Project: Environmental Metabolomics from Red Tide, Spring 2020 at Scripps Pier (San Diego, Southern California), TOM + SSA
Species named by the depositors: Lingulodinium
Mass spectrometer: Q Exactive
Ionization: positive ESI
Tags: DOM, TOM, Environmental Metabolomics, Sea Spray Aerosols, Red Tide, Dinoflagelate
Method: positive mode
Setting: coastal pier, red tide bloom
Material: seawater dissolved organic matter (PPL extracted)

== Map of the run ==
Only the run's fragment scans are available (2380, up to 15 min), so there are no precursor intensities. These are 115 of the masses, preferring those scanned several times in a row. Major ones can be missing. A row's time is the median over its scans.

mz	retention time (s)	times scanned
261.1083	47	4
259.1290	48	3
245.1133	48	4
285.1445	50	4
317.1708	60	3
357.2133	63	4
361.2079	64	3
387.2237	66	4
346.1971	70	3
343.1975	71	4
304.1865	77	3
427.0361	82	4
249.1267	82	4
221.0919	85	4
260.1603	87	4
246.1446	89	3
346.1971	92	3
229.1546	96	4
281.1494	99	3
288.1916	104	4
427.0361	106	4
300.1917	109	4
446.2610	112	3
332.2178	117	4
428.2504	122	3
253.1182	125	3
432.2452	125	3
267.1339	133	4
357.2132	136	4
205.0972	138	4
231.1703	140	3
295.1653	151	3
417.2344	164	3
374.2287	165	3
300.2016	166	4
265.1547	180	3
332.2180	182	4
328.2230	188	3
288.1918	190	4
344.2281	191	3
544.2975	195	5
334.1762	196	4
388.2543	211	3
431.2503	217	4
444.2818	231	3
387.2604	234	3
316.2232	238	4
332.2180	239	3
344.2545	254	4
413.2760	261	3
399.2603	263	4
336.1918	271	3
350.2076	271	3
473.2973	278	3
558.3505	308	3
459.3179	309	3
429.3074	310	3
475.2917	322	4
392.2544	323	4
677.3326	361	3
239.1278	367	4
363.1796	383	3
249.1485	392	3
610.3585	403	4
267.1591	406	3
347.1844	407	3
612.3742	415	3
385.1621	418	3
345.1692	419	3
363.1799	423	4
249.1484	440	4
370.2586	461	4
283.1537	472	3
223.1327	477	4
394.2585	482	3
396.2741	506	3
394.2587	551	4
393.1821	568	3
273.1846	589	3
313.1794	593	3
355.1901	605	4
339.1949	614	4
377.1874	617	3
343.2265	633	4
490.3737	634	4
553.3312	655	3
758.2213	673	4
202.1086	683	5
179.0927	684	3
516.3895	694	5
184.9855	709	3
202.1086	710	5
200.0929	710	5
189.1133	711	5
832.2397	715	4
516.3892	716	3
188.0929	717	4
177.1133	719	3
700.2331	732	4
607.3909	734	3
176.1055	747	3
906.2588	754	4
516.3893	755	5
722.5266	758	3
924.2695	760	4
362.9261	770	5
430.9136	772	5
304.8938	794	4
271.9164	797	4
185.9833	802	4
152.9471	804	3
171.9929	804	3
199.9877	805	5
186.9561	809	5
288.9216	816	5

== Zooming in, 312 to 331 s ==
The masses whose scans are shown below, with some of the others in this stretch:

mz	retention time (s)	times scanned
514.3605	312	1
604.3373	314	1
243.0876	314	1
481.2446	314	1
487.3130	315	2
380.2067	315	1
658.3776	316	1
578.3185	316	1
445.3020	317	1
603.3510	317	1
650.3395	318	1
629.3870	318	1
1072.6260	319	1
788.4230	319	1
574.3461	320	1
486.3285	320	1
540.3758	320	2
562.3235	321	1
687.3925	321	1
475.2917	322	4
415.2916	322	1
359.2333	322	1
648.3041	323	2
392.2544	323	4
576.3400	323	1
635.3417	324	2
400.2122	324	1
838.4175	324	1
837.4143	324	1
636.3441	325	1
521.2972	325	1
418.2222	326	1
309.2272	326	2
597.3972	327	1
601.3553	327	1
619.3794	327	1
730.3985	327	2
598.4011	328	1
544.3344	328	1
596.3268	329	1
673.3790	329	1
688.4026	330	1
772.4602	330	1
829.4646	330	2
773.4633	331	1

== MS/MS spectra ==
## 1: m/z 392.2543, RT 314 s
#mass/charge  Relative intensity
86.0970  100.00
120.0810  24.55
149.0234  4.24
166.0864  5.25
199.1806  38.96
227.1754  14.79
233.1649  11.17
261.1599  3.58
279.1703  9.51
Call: C21H34N3O4+; most likely C21H33N3O4 as [M+H]+. No structure assigned.
Peak formulas, by exact mass:
  m/z 279.1703 C15H23N2O3+ (loss of C6H11NO)
  m/z 233.1649 C14H21N2O+ (loss of C7H13NO3)
  m/z 227.1754 C12H23N2O2+ (loss of C9H11NO2)
  m/z 199.1806 C11H23N2O+ (loss of C10H11NO3)
  m/z 166.0864 C9H12NO2+
  m/z 149.0234 C8H5O3+
  m/z 86.0970 C5H12N+
Candidates for C21H33N3O4 [M+H]+, with the chance of each:
  Leu-Leu-Phe, CC(C)CC(N)C(=O)NC(CC(C)C)C(=O)NC(Cc1ccccc1)C(=O)O 0.14
  Ile-Leu-Phe, CCC(C)C(N)C(=O)NC(CC(C)C)C(=O)NC(Cc1ccccc1)C(=O)O 0.05
  Ile-Ile-Phe, CCC(C)C(N)C(=O)NC(C(=O)NC(Cc1ccccc1)C(=O)O)C(C)CC 0.04
  Leu-Ile-Phe, CCC(C)C(NC(=O)C(N)CC(C)C)C(=O)NC(Cc1ccccc1)C(=O)O 0.03
  something else 0.74

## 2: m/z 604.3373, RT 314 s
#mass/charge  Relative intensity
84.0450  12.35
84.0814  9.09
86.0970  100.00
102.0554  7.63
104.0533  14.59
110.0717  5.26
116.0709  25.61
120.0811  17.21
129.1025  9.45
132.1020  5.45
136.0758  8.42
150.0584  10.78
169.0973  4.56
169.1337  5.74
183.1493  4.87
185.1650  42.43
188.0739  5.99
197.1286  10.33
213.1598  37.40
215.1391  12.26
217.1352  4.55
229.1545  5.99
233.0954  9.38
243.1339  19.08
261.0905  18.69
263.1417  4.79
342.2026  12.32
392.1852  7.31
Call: C27H50N5O8S+; most likely C27H49N5O8S as [M+H]+. No structure assigned. Class: Carboxylic acids and derivatives.
Peak formulas, by exact mass:
  m/z 392.1852 C16H30N3O6S+
  m/z 342.2026 C16H28N3O5+
  m/z 243.1339 C11H19N2O4+
  m/z 233.0954 C9H17N2O3S+
  m/z 229.1545 C11H21N2O3+
  m/z 215.1391 C10H19N2O3+
  m/z 213.1598 C11H21N2O2+
  m/z 197.1286 C10H17N2O2+
  m/z 188.0739 C8H14NO2S+
  m/z 185.1650 C10H21N2O+
  m/z 183.1493 C10H19N2O+
  m/z 169.1337 C9H17N2O+
  m/z 169.0973 C8H13N2O2+
  m/z 150.0584 C5H12NO2S+
  m/z 136.0758 C8H10NO+
  m/z 132.1020 C6H14NO2+
  m/z 116.0709 C5H10NO2+
  m/z 110.0717 C5H8N3+
  m/z 104.0533 C4H10NS+
  m/z 102.0554 C4H8NO2+
  m/z 86.0970 C5H12N+
  m/z 84.0814 C5H10N+
  m/z 84.0450 C4H6NO+

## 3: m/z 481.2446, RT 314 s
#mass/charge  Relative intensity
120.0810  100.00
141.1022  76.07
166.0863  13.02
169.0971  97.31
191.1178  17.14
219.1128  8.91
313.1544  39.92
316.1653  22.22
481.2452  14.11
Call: C26H33N4O5+; most likely C26H32N4O5 as [M+H]+. No structure assigned.
Peak formulas, by exact mass:
  m/z 481.2452 C26H33N4O5+ precursor
  m/z 316.1653 C17H22N3O3+ (loss of C9H11NO2)
  m/z 313.1544 C18H21N2O3+ (loss of C8H12N2O2)
  m/z 219.1128 C12H15N2O2+
  m/z 191.1178 C11H15N2O+
  m/z 169.0971 C8H13N2O2+
  m/z 166.0863 C9H12NO2+
  m/z 141.1022 C7H13N2O+
Candidates for C26H32N4O5 [M+H]+, with the chance of each:
  CC(NC(=O)C1CCCN1)C(=O)NC(Cc1ccccc1)C(=O)NC(Cc1ccccc1)C(=O)O (in silico) 0.22
  something else 0.78

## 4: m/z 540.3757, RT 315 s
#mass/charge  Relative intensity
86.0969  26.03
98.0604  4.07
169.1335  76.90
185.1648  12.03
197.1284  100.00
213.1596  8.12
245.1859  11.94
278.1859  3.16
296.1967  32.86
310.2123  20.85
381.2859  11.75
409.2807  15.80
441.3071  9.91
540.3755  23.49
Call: C27H50N5O6+; most likely C27H49N5O6 as [M+H]+. No structure assigned.
Peak formulas, by exact mass:
  m/z 540.3755 C27H50N5O6+ precursor
  m/z 441.3071 C22H41N4O5+ (loss of C5H9NO)
  m/z 409.2807 C21H37N4O4+ (loss of C6H13NO2)
  m/z 381.2859 C20H37N4O3+ (loss of C7H13NO3)
  m/z 310.2123 C16H28N3O3+
  m/z 296.1967 C15H26N3O3+
  m/z 245.1859 C12H25N2O3+
  m/z 213.1596 C11H21N2O2+
  m/z 197.1284 C10H17N2O2+
  m/z 185.1648 C10H21N2O+
  m/z 169.1335 C9H17N2O+
  m/z 98.0604 C5H8NO+
  m/z 86.0969 C5H12N+

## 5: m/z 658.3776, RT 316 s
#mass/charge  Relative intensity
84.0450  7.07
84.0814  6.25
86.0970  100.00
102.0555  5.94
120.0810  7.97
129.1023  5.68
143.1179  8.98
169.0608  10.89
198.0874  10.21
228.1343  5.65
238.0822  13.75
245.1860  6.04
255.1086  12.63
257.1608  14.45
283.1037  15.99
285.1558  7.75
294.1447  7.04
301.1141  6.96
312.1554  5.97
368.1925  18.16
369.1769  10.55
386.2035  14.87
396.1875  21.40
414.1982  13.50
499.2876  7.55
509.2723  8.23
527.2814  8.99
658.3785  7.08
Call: Fragments with one fitting formula: 169.0608 C7H9N2O3+, 143.1179 C7H15N2O+, 102.0555 C4H8NO2+, 86.0970 C5H12N+, 84.0814 C5H10N+, 84.0450 C4H6NO+. No formula scored well. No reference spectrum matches.

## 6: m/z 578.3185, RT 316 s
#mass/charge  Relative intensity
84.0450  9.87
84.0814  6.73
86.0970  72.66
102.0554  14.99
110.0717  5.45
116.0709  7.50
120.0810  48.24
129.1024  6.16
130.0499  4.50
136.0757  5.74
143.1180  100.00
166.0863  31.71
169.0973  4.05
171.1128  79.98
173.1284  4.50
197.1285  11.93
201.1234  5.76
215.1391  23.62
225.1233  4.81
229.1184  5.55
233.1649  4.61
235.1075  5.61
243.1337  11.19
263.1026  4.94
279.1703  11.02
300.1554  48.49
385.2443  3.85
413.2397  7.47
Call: C28H44N5O8+; most likely C28H43N5O8 as [M+H]+. No structure assigned.
Peak formulas, by exact mass:
  m/z 413.2397 C19H33N4O6+ (loss of C9H11NO2)
  m/z 300.1554 C13H22N3O5+
  m/z 279.1703 C15H23N2O3+
  m/z 263.1026 C13H15N2O4+
  m/z 243.1337 C11H19N2O4+
  m/z 235.1075 C12H15N2O3+
  m/z 233.1649 C14H21N2O+
  m/z 229.1184 C10H17N2O4+
  m/z 225.1233 C11H17N2O3+
  m/z 215.1391 C10H19N2O3+
  m/z 201.1234 C9H17N2O3+
  m/z 197.1285 C10H17N2O2+
  m/z 173.1284 C8H17N2O2+
  m/z 171.1128 C8H15N2O2+
  m/z 169.0973 C8H13N2O2+
  m/z 166.0863 C9H12NO2+
  m/z 143.1180 C7H15N2O+
  m/z 136.0757 C8H10NO+
  m/z 130.0499 C5H8NO3+
  m/z 116.0709 C5H10NO2+
  m/z 110.0717 C5H8N3+
  m/z 102.0554 C4H8NO2+
  m/z 86.0970 C5H12N+
  m/z 84.0814 C5H10N+
  m/z 84.0450 C4H6NO+

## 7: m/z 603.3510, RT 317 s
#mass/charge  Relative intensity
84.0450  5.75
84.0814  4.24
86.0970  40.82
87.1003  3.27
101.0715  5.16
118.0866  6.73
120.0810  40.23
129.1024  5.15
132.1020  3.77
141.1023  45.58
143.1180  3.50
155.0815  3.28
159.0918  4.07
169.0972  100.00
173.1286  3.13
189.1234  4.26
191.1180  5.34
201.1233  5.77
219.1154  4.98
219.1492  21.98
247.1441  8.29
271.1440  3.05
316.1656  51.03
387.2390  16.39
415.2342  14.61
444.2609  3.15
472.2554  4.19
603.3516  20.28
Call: Fragments with one fitting formula: 169.0972 C8H13N2O2+, 141.1023 C7H13N2O+, 118.0866 C5H12NO2+, 101.0715 C4H9N2O+, 86.0970 C5H12N+, 84.0450 C4H6NO+. No formula scored well. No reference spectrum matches.

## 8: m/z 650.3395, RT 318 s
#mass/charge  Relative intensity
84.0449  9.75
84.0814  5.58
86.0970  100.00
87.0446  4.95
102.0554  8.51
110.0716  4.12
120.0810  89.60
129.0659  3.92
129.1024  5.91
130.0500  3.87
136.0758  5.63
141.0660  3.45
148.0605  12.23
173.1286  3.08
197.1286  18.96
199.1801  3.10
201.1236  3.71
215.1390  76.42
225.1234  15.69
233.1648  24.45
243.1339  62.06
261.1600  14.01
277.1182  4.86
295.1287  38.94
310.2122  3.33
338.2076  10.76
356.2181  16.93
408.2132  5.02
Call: C31H48N5O10+; most likely C31H47N5O10 as [M+H]+. No structure assigned.
Peak formulas, by exact mass:
  m/z 408.2132 C20H30N3O6+
  m/z 356.2181 C17H30N3O5+
  m/z 338.2076 C17H28N3O4+
  m/z 295.1287 C14H19N2O5+
  m/z 277.1182 C14H17N2O4+
  m/z 261.1600 C15H21N2O2+
  m/z 243.1339 C11H19N2O4+
  m/z 233.1648 C14H21N2O+
  m/z 225.1234 C11H17N2O3+
  m/z 215.1390 C10H19N2O3+
  m/z 197.1286 C10H17N2O2+
  m/z 148.0605 C5H10NO4+
  m/z 136.0758 C8H10NO+
  m/z 110.0716 C5H8N3+
  m/z 102.0554 C4H8NO2+
  m/z 87.0446 C4H7O2+
  m/z 86.0970 C5H12N+
  m/z 84.0814 C5H10N+
  m/z 84.0449 C4H6NO+

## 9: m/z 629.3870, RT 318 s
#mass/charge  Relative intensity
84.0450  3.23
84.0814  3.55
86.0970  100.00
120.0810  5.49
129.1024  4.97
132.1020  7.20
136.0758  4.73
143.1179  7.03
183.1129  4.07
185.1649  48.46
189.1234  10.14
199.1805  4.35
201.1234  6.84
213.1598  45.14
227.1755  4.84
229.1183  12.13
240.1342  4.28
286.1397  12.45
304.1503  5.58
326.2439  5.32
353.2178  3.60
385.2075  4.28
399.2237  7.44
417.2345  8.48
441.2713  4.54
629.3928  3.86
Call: C29H53N6O9+; most likely C29H52N6O9 as [M+H]+. No structure assigned. Class: Carboxylic acids and derivatives.
Peak formulas, by exact mass:
  m/z 629.3928 C29H53N6O9+ precursor
  m/z 441.2713 C21H37N4O6+ (loss of C8H16N2O3)
  m/z 417.2345 C18H33N4O7+
  m/z 399.2237 C18H31N4O6+
  m/z 385.2075 C17H29N4O6+
  m/z 326.2439 C17H32N3O3+
  m/z 304.1503 C12H22N3O6+
  m/z 286.1397 C12H20N3O5+
  m/z 240.1342 C11H18N3O3+
  m/z 229.1183 C10H17N2O4+
  m/z 227.1755 C12H23N2O2+
  m/z 213.1598 C11H21N2O2+
  m/z 201.1234 C9H17N2O3+
  m/z 199.1805 C11H23N2O+
  m/z 189.1234 C8H17N2O3+
  m/z 185.1649 C10H21N2O+
  m/z 183.1129 C9H15N2O2+
  m/z 143.1179 C7H15N2O+
  m/z 136.0758 C8H10NO+
  m/z 132.1020 C6H14NO2+
  m/z 86.0970 C5H12N+

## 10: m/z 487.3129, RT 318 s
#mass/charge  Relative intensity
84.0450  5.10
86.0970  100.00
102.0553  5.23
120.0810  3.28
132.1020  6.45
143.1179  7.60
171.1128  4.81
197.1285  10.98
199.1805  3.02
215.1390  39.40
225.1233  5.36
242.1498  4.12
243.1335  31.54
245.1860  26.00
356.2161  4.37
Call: C23H43N4O7+; most likely C23H42N4O7 as [M+H]+. No structure assigned.
Peak formulas, by exact mass:
  m/z 245.1860 C12H25N2O3+
  m/z 243.1335 C11H19N2O4+
  m/z 242.1498 C11H20N3O3+
  m/z 225.1233 C11H17N2O3+
  m/z 215.1390 C10H19N2O3+
  m/z 197.1285 C10H17N2O2+
  m/z 171.1128 C8H15N2O2+
  m/z 143.1179 C7H15N2O+
  m/z 132.1020 C6H14NO2+
  m/z 102.0553 C4H8NO2+
  m/z 86.0970 C5H12N+
  m/z 84.0450 C4H6NO+

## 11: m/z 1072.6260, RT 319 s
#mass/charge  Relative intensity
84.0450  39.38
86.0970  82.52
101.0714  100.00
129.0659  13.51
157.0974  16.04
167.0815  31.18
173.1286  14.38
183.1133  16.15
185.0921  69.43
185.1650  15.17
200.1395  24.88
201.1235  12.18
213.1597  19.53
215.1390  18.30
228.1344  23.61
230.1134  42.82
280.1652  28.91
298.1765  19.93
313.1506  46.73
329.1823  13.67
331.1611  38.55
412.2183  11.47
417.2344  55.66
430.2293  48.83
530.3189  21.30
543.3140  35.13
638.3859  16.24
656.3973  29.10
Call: Fragments with one fitting formula: 173.1286 C8H17N2O2+, 167.0815 C8H11N2O2+, 157.0974 C7H13N2O2+, 129.0659 C5H9N2O2+, 101.0714 C4H9N2O+, 86.0970 C5H12N+, 84.0450 C4H6NO+. No formula scored well. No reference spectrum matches.

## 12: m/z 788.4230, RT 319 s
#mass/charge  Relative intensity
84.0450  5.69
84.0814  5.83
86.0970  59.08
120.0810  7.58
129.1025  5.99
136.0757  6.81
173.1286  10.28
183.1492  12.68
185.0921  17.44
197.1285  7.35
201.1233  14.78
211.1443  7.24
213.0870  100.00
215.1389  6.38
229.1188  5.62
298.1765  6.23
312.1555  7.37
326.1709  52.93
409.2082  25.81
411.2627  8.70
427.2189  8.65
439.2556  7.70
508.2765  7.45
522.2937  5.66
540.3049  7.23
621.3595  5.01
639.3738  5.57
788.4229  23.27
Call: Fragments with one fitting formula: 173.1286 C8H17N2O2+, 136.0757 C8H10NO+, 86.0970 C5H12N+, 84.0814 C5H10N+, 84.0450 C4H6NO+. No formula scored well. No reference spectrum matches.

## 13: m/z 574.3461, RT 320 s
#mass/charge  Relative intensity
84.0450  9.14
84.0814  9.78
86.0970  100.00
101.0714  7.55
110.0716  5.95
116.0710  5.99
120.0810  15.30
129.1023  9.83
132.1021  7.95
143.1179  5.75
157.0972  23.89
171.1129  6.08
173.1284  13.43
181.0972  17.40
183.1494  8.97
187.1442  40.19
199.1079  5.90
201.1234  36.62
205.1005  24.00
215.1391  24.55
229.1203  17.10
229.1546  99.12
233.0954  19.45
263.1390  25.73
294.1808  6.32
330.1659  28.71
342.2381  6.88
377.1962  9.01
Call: Fragments with one fitting formula: 173.1284 C8H17N2O2+, 171.1129 C8H15N2O2+, 157.0972 C7H13N2O2+, 143.1179 C7H15N2O+, 132.1021 C6H14NO2+, 116.0710 C5H10NO2+, 110.0716 C5H8N3+, 101.0714 C4H9N2O+, 86.0970 C5H12N+, 84.0814 C5H10N+, 84.0450 C4H6NO+. No formula scored well. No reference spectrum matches.

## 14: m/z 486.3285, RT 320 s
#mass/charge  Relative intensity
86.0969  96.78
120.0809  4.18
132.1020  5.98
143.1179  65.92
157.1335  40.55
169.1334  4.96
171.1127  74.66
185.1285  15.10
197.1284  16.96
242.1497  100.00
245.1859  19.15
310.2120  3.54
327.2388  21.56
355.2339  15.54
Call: C23H44N5O6+; most likely C23H43N5O6 as [M+H]+. No structure assigned.
Peak formulas, by exact mass:
  m/z 355.2339 C17H31N4O4+ (loss of C6H13NO2)
  m/z 327.2388 C16H31N4O3+ (loss of C7H13NO3)
  m/z 245.1859 C12H25N2O3+
  m/z 242.1497 C11H20N3O3+
  m/z 197.1284 C10H17N2O2+
  m/z 185.1285 C9H17N2O2+
  m/z 171.1127 C8H15N2O2+
  m/z 169.1334 C9H17N2O+
  m/z 157.1335 C8H17N2O+
  m/z 143.1179 C7H15N2O+
  m/z 132.1020 C6H14NO2+
  m/z 86.0969 C5H12N+

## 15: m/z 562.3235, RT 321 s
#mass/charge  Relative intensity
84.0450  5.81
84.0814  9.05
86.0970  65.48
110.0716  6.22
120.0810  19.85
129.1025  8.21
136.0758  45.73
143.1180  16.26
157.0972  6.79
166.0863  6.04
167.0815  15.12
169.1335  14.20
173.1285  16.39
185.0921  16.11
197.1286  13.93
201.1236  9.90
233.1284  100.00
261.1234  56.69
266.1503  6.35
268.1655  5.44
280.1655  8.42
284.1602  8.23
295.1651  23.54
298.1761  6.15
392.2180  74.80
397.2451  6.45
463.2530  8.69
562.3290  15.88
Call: Best ion formula, uncertain: C28H44N5O7+. Another ion of the same compound would help confirm this.
Peak formulas, by exact mass:
  m/z 562.3290 C28H44N5O7+ precursor
  m/z 397.2451 C19H33N4O5+ (loss of C9H11NO2)
  m/z 392.2180 C20H30N3O5+ (loss of C8H14N2O2)
  m/z 298.1761 C14H24N3O4+
  m/z 295.1651 C15H23N2O4+
  m/z 284.1602 C13H22N3O4+
  m/z 280.1655 C14H22N3O3+
  m/z 268.1655 C13H22N3O3+
  m/z 266.1503 C13H20N3O3+
  m/z 261.1234 C14H17N2O3+
  m/z 233.1284 C13H17N2O2+
  m/z 201.1236 C9H17N2O3+
  m/z 197.1286 C10H17N2O2+
  m/z 185.0921 C8H13N2O3+
  m/z 173.1285 C8H17N2O2+
  m/z 169.1335 C9H17N2O+
  m/z 167.0815 C8H11N2O2+
  m/z 166.0863 C9H12NO2+
  m/z 157.0972 C7H13N2O2+
  m/z 143.1180 C7H15N2O+
  m/z 136.0758 C8H10NO+
  m/z 110.0716 C5H8N3+
  m/z 86.0970 C5H12N+
  m/z 84.0814 C5H10N+
  m/z 84.0450 C4H6NO+

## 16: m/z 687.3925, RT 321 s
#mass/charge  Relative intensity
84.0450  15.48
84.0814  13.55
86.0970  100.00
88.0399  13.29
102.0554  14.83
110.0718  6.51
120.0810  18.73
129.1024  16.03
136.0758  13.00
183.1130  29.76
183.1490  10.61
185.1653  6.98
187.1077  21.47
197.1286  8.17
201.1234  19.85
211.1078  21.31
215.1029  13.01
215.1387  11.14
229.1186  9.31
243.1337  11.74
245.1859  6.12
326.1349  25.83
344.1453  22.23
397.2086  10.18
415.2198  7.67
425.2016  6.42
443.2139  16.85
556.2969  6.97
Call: Fragments with one fitting formula: 136.0758 C8H10NO+, 110.0718 C5H8N3+, 102.0554 C4H8NO2+, 88.0399 C3H6NO2+, 86.0970 C5H12N+, 84.0814 C5H10N+, 84.0450 C4H6NO+. Formula candidates: C31H55N6O11+ 0.09. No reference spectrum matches.

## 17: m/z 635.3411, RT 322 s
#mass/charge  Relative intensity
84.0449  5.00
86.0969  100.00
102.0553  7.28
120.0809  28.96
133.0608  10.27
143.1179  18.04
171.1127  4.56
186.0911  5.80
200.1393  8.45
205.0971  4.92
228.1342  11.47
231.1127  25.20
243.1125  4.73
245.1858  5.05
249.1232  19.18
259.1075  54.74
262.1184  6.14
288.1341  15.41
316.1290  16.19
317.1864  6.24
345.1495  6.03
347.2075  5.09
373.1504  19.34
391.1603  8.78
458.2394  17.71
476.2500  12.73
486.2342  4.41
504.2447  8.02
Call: C30H47N6O9+; most likely C30H46N6O9 as [M+H]+. No structure assigned.
Peak formulas, by exact mass:
  m/z 504.2447 C24H34N5O7+ (loss of C6H13NO2)
  m/z 486.2342 C24H32N5O6+ (loss of C6H15NO3)
  m/z 476.2500 C23H34N5O6+ (loss of C7H13NO3)
  m/z 345.1495 C23H21O3+
  m/z 317.1864 C18H25N2O3+
  m/z 316.1290 C16H18N3O4+
  m/z 288.1341 C15H18N3O3+
  m/z 262.1184 C13H16N3O3+
  m/z 259.1075 C14H15N2O3+
  m/z 249.1232 C13H17N2O3+
  m/z 245.1858 C12H25N2O3+
  m/z 243.1125 C14H15N2O2+
  m/z 231.1127 C13H15N2O2+
  m/z 228.1342 C10H18N3O3+
  m/z 205.0971 C11H13N2O2+
  m/z 200.1393 C9H18N3O2+
  m/z 186.0911 C12H12NO+
  m/z 171.1127 C8H15N2O2+
  m/z 143.1179 C7H15N2O+
  m/z 133.0608 C4H9N2O3+
  m/z 102.0553 C4H8NO2+
  m/z 86.0969 C5H12N+
  m/z 84.0449 C4H6NO+

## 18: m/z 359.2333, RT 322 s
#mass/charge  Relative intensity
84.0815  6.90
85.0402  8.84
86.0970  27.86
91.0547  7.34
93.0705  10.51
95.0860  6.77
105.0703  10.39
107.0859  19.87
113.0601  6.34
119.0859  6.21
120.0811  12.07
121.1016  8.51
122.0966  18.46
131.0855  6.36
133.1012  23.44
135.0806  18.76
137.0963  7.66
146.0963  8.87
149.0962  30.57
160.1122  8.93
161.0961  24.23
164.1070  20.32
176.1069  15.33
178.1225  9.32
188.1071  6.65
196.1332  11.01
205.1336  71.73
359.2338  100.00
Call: C21H31N2O3+; most likely C21H30N2O3 as [M+H]+. No structure assigned.
Peak formulas, by exact mass:
  m/z 359.2338 C21H31N2O3+ precursor
  m/z 205.1336 C12H17N2O+ (loss of C9H14O2)
  m/z 196.1332 C11H18NO2+ (loss of C10H13NO)
  m/z 188.1071 C12H14NO+ (loss of C9H17NO2)
  m/z 178.1225 C11H16NO+ (loss of C10H15NO2)
  m/z 176.1069 C11H14NO+ (loss of C10H17NO2)
  m/z 164.1070 C10H14NO+ (loss of C11H17NO2)
  m/z 161.0961 C11H13O+ (loss of C10H18N2O2)
  m/z 160.1122 C11H14N+ (loss of C10H17NO3)
  m/z 149.0962 C10H13O+
  m/z 146.0963 C10H12N+
  m/z 137.0963 C9H13O+
  m/z 135.0806 C9H11O+
  m/z 133.1012 C10H13+
  m/z 131.0855 C10H11+
  m/z 122.0966 C8H12N+
  m/z 121.1016 C9H13+
  m/z 119.0859 C9H11+
  m/z 113.0601 C6H9O2+
  m/z 107.0859 C8H11+
  m/z 105.0703 C8H9+
  m/z 95.0860 C7H11+
  m/z 93.0705 C7H9+
  m/z 91.0547 C7H7+
  m/z 86.0970 C5H12N+
  m/z 85.0402 C3H5N2O+
  m/z 84.0815 C5H10N+

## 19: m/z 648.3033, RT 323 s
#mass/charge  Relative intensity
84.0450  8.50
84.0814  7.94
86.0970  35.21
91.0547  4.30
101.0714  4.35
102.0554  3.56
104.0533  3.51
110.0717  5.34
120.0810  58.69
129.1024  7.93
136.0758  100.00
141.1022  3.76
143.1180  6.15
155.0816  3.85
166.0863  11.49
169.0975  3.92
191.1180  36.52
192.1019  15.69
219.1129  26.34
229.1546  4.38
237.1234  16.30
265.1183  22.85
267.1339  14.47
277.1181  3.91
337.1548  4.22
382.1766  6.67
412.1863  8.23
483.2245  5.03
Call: Fragments with one fitting formula: 143.1180 C7H15N2O+, 136.0758 C8H10NO+, 110.0717 C5H8N3+, 86.0970 C5H12N+, 84.0814 C5H10N+, 84.0450 C4H6NO+. No formula scored well. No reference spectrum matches.

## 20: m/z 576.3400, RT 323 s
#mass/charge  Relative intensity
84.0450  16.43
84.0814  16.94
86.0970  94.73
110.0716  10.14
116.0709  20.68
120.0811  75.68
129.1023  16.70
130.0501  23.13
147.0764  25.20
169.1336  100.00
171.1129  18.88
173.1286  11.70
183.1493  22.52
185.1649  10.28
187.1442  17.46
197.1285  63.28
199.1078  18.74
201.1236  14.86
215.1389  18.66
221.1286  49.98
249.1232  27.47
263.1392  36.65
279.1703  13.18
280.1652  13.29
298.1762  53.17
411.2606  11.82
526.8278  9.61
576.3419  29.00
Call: Best ion formula, uncertain: C29H46N5O7+. The call may need more than this one scan.
Peak formulas, by exact mass:
  m/z 576.3419 C29H46N5O7+ precursor
  m/z 411.2606 C20H35N4O5+ (loss of C9H11NO2)
  m/z 298.1762 C14H24N3O4+
  m/z 280.1652 C14H22N3O3+
  m/z 279.1703 C15H23N2O3+
  m/z 263.1392 C14H19N2O3+
  m/z 249.1232 C13H17N2O3+
  m/z 221.1286 C12H17N2O2+
  m/z 215.1389 C10H19N2O3+
  m/z 201.1236 C9H17N2O3+
  m/z 199.1078 C9H15N2O3+
  m/z 197.1285 C10H17N2O2+
  m/z 187.1442 C9H19N2O2+
  m/z 185.1649 C10H21N2O+
  m/z 183.1493 C10H19N2O+
  m/z 173.1286 C8H17N2O2+
  m/z 171.1129 C8H15N2O2+
  m/z 169.1336 C9H17N2O+
  m/z 147.0764 C5H11N2O3+
  m/z 130.0501 C5H8NO3+
  m/z 116.0709 C5H10NO2+
  m/z 110.0716 C5H8N3+
  m/z 86.0970 C5H12N+
  m/z 84.0814 C5H10N+
  m/z 84.0450 C4H6NO+

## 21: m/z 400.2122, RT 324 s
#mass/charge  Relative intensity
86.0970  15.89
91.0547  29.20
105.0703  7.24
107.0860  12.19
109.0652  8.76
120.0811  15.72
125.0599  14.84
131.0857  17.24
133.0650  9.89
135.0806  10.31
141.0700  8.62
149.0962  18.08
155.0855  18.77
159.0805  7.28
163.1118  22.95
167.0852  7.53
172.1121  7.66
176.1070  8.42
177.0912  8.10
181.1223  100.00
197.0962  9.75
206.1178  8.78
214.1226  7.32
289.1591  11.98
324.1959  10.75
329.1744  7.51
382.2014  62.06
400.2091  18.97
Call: Ion formula C23H30NO5+; adduct and structure open.
Peak formulas, by exact mass:
  m/z 400.2091 C23H30NO5+ precursor
  m/z 382.2014 C23H28NO4+ (loss of H2O)
  m/z 329.1744 C20H25O4+ (loss of C3H5NO)
  m/z 324.1959 C21H26NO2+ (loss of C2H4O3)
  m/z 289.1591 C21H21O+
  m/z 214.1226 C14H16NO+ (loss of C9H14O4)
  m/z 206.1178 C12H16NO2+ (loss of C11H14O3)
  m/z 197.0962 C14H13O+
  m/z 181.1223 C11H17O2+
  m/z 177.0912 C11H13O2+
  m/z 176.1070 C11H14NO+
  m/z 172.1121 C12H14N+
  m/z 167.0852 C13H11+
  m/z 163.1118 C11H15O+
  m/z 159.0805 C11H11O+
  m/z 155.0855 C12H11+
  m/z 149.0962 C10H13O+
  m/z 141.0700 C11H9+
  m/z 135.0806 C9H11O+
  m/z 133.0650 C9H9O+
  m/z 131.0857 C10H11+
  m/z 125.0599 C7H9O2+
  m/z 109.0652 C7H9O+
  m/z 107.0860 C8H11+
  m/z 105.0703 C8H9+
  m/z 91.0547 C7H7+
  m/z 86.0970 C5H12N+

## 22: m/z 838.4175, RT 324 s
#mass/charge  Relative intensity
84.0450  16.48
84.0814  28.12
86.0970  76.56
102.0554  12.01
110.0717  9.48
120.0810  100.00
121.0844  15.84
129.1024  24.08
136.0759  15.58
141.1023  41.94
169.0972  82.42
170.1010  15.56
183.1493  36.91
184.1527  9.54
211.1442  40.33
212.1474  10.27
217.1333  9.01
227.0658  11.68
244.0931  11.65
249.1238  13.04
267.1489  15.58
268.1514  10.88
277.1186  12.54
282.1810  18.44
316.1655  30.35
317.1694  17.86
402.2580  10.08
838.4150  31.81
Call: C41H57N8O11+; most likely C41H56N8O11 as [M+H]+. No structure assigned. What was isolated is the M+1 isotope of that ion.

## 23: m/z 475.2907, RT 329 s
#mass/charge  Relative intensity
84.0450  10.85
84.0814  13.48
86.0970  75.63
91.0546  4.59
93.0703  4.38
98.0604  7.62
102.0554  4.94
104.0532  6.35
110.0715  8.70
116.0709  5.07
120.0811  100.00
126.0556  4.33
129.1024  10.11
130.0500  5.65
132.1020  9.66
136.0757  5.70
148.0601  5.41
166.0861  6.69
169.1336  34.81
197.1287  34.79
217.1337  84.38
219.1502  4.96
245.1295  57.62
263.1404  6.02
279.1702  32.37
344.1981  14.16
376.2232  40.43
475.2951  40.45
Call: C25H39N4O5+; most likely C25H38N4O5 as [M+H]+. No structure assigned. Class: Polypeptides.
Peak formulas, by exact mass:
  m/z 475.2951 C25H39N4O5+ precursor
  m/z 376.2232 C20H30N3O4+ (loss of C5H9NO)
  m/z 344.1981 C19H26N3O3+ (loss of C6H13NO2)
  m/z 279.1702 C15H23N2O3+ (loss of C10H16N2O2)
  m/z 245.1295 C14H17N2O2+
  m/z 219.1502 C13H19N2O+
  m/z 217.1337 C13H17N2O+
  m/z 197.1287 C10H17N2O2+
  m/z 169.1336 C9H17N2O+
  m/z 166.0861 C9H12NO2+
  m/z 148.0601 C5H10NO4+
  m/z 136.0757 C8H10NO+
  m/z 132.1020 C6H14NO2+
  m/z 130.0500 C5H8NO3+
  m/z 126.0556 C6H8NO2+
  m/z 116.0709 C5H10NO2+
  m/z 110.0715 C5H8N3+
  m/z 102.0554 C4H8NO2+
  m/z 98.0604 C5H8NO+
  m/z 93.0703 C7H9+
  m/z 91.0546 C7H7+
  m/z 86.0970 C5H12N+
  m/z 84.0814 C5H10N+
  m/z 84.0450 C4H6NO+

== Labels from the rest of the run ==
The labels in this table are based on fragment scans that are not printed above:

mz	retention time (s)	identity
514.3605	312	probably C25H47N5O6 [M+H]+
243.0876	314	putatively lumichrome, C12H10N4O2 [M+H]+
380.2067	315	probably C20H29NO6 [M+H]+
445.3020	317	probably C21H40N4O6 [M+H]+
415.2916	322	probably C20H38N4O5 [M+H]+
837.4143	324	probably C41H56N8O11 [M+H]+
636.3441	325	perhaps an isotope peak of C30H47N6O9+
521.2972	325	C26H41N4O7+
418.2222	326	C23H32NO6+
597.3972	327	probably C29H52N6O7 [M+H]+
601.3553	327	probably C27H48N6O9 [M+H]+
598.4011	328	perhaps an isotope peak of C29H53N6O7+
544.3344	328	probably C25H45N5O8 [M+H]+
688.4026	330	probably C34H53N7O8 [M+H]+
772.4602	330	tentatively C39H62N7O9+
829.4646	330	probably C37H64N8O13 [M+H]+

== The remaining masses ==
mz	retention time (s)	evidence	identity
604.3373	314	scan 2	probably C27H49N5O8S [M+H]+
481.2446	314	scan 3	probably C26H32N4O5 [M+H]+
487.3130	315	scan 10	probably C23H42N4O7 [M+H]+
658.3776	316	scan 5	unknown
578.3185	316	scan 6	probably C28H43N5O8 [M+H]+
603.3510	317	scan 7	unknown
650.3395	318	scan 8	probably C31H47N5O10 [M+H]+
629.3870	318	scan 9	probably C29H52N6O9 [M+H]+
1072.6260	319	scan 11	unknown
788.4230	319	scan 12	unknown
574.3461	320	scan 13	unknown
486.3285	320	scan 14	probably C23H43N5O6 [M+H]+
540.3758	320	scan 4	probably C27H49N5O6 [M+H]+
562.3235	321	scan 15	tentatively C28H44N5O7+
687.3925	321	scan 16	unknown
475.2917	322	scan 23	probably C25H38N4O5 [M+H]+
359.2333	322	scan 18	probably C21H30N2O3 [M+H]+
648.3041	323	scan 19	unknown
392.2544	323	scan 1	probably C21H33N3O4 [M+H]+
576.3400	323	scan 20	tentatively C29H46N5O7+
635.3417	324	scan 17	probably C30H46N6O9 [M+H]+
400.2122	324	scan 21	C23H30NO5+
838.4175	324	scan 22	perhaps an isotope peak of C41H57N8O11+
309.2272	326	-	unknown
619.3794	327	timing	probably [M+Na]+ of the molecule that gives 597.3972 (C29H52N6O7)
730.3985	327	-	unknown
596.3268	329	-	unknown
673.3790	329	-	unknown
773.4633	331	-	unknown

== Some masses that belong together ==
- At 327 s, 2 masses probably come from one molecule, C29H52N6O7: 597.3972 [M+H]+ and 619.3794 [M+Na]+.